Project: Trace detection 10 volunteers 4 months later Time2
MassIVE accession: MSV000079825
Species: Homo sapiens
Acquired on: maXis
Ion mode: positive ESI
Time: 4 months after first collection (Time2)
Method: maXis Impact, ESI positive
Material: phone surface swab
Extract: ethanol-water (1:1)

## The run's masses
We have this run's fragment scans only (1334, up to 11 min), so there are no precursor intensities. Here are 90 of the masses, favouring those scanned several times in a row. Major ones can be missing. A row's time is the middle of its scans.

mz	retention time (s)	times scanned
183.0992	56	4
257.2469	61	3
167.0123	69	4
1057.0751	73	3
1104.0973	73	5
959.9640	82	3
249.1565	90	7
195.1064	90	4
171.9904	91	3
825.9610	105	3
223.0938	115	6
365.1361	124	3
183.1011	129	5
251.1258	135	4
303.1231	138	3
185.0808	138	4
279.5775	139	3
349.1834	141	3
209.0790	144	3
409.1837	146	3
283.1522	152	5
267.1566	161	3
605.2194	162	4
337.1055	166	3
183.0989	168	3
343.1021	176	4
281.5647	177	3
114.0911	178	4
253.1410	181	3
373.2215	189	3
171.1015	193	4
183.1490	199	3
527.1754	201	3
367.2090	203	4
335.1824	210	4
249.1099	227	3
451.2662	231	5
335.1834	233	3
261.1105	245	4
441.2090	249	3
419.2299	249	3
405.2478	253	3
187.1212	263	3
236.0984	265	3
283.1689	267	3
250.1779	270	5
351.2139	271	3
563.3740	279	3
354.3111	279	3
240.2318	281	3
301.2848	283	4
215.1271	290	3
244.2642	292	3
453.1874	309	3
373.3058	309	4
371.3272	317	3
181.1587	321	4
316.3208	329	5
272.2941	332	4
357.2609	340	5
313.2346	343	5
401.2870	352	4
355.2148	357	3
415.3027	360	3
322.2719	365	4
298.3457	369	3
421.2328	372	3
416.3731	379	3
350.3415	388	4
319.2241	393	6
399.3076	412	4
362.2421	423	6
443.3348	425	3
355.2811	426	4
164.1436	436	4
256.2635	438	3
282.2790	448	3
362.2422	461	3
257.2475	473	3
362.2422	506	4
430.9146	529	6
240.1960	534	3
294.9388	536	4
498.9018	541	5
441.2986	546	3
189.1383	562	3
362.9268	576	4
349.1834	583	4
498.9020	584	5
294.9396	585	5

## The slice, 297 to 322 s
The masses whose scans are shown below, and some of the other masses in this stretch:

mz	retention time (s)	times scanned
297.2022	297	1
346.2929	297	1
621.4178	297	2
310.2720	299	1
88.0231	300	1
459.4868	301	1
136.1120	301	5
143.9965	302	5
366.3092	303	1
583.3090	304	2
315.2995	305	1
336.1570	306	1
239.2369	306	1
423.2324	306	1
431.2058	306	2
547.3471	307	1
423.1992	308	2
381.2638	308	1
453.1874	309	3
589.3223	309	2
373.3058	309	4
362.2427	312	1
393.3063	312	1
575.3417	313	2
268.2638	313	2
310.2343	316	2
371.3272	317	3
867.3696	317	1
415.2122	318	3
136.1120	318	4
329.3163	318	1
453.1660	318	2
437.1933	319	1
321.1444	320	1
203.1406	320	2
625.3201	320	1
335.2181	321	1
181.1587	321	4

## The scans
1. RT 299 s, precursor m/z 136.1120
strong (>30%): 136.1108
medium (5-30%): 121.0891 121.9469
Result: Ion formula C9H14N+; adduct and structure open. This scan alone may not settle the call.

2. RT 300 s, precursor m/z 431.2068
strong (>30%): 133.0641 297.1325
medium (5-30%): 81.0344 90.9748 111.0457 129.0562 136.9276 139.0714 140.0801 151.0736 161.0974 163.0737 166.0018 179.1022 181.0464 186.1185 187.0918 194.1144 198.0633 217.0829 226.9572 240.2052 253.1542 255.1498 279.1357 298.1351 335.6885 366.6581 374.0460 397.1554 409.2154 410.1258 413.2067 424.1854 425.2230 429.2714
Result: Ion formula probably C24H31O7+. Estimated probability 0.60.
Assigned peaks: 81.0344 = C5H5O+; 111.0457 = C6H7O2+; 129.0562 = C6H9O3+; 133.0641 = C9H9O+; 151.0736 = C9H11O2+; 161.0974 = C11H13O+; 163.0737 = C10H11O2+; 279.1357 = C19H19O2+; 297.1325 = C15H21O6+

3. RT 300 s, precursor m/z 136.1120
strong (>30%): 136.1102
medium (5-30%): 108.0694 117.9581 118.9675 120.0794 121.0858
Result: Ion formula C9H14N+; adduct and structure open.

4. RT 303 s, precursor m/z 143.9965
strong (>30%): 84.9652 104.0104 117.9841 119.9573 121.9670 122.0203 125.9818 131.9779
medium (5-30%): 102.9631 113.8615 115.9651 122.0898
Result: Reads as inorganic or metal-containing ion. This scan alone may not settle the call. Estimated probability 0.72.

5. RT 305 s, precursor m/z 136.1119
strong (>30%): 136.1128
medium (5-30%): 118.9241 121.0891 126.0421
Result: Ion formula probably C9H14N+.

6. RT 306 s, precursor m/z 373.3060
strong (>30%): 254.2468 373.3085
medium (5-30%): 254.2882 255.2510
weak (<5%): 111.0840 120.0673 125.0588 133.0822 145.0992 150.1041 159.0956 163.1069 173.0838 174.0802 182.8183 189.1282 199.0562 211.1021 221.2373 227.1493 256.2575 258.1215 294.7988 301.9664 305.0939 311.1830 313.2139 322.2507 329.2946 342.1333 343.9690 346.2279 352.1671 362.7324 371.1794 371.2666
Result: Tentatively CCCCCCCCCCCCCC(=O)NCCN(CCO)CC(=O)O or a related isomer (C20H40N2O4, [M+H]+). Estimated probability 0.54. Class: Carboxylic acids and derivatives. This scan alone may not settle the call.
Assigned peaks: 254.2468 = C16H32NO+; 373.3085 = C20H41N2O4+ (precursor)

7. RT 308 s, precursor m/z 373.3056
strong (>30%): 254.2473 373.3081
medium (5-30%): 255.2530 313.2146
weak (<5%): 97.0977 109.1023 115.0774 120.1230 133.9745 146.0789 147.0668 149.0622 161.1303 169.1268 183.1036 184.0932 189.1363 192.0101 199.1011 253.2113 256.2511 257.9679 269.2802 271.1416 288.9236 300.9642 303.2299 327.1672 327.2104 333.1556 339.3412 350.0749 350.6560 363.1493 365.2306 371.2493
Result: C20H41N2O4+; most likely C20H40N2O4 as [M+H]+. No structure assigned. Estimated probability 0.75.
Structure candidates for C20H40N2O4 [M+H]+, most likely first: 0.38 CCCCCCCCCCCCCC(=O)NCCN(CCO)CC(=O)O; 0.62 other
Assigned peaks: 254.2473 = C16H32NO+; 373.3081 = C20H41N2O4+ (precursor)

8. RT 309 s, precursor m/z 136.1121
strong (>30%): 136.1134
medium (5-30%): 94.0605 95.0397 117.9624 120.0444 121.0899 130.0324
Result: Ion formula C9H14N+; adduct and structure open.

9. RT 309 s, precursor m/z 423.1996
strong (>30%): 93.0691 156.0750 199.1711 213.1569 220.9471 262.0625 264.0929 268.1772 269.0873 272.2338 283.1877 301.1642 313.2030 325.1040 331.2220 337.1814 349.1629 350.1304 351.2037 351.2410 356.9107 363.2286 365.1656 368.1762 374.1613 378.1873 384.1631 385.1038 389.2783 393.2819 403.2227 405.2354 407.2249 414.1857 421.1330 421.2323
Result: Ion formula probably C20H32NaO8+. This ion alone may not settle the call.

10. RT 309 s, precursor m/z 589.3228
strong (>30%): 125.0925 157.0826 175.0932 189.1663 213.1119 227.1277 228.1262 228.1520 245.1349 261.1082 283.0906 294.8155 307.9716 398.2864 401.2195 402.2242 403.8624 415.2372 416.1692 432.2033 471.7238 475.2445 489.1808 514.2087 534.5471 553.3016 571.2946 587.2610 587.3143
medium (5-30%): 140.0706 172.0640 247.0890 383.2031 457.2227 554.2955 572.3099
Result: Ion formula C29H49O12+; adduct and structure open. This scan alone may not settle the call. Some main peaks are unassigned, so the spectrum may be mixed.

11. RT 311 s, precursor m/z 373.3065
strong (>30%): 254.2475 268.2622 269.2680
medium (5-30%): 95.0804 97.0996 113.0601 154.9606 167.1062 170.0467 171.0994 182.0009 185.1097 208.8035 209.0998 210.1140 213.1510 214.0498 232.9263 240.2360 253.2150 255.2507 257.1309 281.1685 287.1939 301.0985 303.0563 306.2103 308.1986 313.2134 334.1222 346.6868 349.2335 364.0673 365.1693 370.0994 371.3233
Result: Tentatively CCCCCCCCCCCCCC(=O)NCCN(CCO)CC(=O)O or a related isomer (C20H40N2O4, [M+H]+). This scan alone may not settle the call. Estimated probability 0.52.
Assigned peaks: 97.0996 = C7H13+; 113.0601 = C6H9O2+; 167.1062 = C10H15O2+; 171.0994 = C9H15O3+; 253.2150 = C16H29O2+; 254.2475 = C16H32NO+; 268.2622 = C17H34NO+; 287.1939 = C14H27N2O4+

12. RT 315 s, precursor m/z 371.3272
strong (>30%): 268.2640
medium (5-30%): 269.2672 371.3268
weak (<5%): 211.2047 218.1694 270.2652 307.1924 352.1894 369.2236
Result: Ion formula probably C21H43N2O3+. Estimated probability 0.77.
Assigned peaks: 268.2640 = C17H34NO+; 371.3268 = C21H43N2O3+ (precursor)

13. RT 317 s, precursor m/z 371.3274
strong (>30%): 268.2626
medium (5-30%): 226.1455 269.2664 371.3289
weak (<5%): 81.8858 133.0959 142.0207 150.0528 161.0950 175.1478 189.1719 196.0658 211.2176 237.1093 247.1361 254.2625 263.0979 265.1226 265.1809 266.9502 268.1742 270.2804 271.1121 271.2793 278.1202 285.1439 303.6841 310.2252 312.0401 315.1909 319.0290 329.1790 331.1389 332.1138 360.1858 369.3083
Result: Ion formula probably C21H43N2O3+. This scan alone may not settle the call. Estimated probability 0.75.
Assigned peaks: 211.2176 = C13H27N2+; 268.2626 = C17H34NO+; 371.3289 = C21H43N2O3+ (precursor)

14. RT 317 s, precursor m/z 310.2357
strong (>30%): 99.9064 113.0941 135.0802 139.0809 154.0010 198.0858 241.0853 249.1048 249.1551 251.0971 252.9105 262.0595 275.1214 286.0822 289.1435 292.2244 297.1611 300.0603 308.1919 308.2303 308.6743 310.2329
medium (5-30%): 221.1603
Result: Ion formula probably C16H33NNaO3+. This ion alone may not settle the call. Some main peaks are unassigned, so the spectrum may be mixed.

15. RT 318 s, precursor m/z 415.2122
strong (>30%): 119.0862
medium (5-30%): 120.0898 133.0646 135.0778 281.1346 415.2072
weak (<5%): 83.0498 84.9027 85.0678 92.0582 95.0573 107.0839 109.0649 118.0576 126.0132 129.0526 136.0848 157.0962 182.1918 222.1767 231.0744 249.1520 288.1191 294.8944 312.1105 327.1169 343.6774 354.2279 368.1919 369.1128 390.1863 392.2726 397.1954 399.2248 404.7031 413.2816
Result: C24H31O6+; most likely C24H30O6 as [M+H]+. No structure assigned. Estimated probability 0.74.
Assigned peaks: 119.0862 = C9H11+; 129.0526 = C6H9O3+; 133.0646 = C9H9O+; 415.2072 = C24H31O6+ (precursor)

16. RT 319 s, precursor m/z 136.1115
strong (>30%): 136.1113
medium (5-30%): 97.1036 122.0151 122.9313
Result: Ion formula C9H14N+; adduct and structure open. This scan alone may not settle the call.

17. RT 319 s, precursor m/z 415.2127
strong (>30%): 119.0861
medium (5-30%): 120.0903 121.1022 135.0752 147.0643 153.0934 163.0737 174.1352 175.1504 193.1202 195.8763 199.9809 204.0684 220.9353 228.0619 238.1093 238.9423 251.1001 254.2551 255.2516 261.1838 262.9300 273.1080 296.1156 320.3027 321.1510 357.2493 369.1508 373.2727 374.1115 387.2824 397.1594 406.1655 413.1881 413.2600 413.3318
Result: Ion formula probably C24H31O6+. Some main peaks are unassigned, so the spectrum may be mixed.

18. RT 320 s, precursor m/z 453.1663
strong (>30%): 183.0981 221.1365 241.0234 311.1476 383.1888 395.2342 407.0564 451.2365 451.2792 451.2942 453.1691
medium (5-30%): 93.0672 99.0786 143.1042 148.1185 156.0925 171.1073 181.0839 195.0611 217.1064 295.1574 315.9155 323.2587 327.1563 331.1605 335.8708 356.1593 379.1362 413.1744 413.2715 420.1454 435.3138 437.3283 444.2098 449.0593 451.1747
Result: Appears at about the same time as scan 15, and together they fit one molecule, C24H30O6, as [M+H]+ there and [M+K]+ here. The ion is then C24H30KO6+.

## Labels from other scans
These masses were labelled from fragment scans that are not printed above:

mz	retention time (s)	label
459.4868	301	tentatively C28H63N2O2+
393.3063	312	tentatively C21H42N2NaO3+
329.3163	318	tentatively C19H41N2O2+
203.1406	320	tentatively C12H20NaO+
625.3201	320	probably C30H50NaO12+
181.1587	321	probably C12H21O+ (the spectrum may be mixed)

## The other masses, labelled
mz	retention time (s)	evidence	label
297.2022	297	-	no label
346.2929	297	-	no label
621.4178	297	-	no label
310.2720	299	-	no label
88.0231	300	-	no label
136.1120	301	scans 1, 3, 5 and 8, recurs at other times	probably C9H14N+ (perhaps background, or a peak's tail)
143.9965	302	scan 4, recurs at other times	probably an inorganic or metal-containing ion (perhaps background, or a peak's tail)
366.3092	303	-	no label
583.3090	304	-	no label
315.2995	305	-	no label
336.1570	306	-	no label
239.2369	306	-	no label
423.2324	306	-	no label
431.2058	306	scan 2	tentatively C24H31O7+
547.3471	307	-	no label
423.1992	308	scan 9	tentatively C20H32NaO8+
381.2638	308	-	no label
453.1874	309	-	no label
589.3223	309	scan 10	probably C29H49O12+ (the spectrum may be mixed)
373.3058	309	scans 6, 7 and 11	tentatively CCCCCCCCCCCCCC(=O)NCCN(CCO)CC(=O)O or an isomer, C20H40N2O4 [M+H]+, usually a lab contaminant
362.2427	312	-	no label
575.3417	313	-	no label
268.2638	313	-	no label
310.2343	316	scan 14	tentatively C16H33NNaO3+ (the spectrum may be mixed)
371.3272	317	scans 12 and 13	tentatively C21H43N2O3+
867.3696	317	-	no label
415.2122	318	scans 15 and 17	probably C24H30O6 [M+H]+
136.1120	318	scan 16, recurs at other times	probably C9H14N+ (perhaps background, or a peak's tail)
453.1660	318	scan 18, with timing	probably [M+K]+ of the molecule that gives 415.2122 (C24H30O6)
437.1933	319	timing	probably [M+Na]+ of the molecule that gives 415.2122 (C24H30O6)
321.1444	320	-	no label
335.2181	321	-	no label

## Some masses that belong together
- At 318 s, 3 masses probably come from one molecule, C24H30O6: 415.2122 [M+H]+, 437.1933 [M+Na]+ and 453.1660 [M+K]+.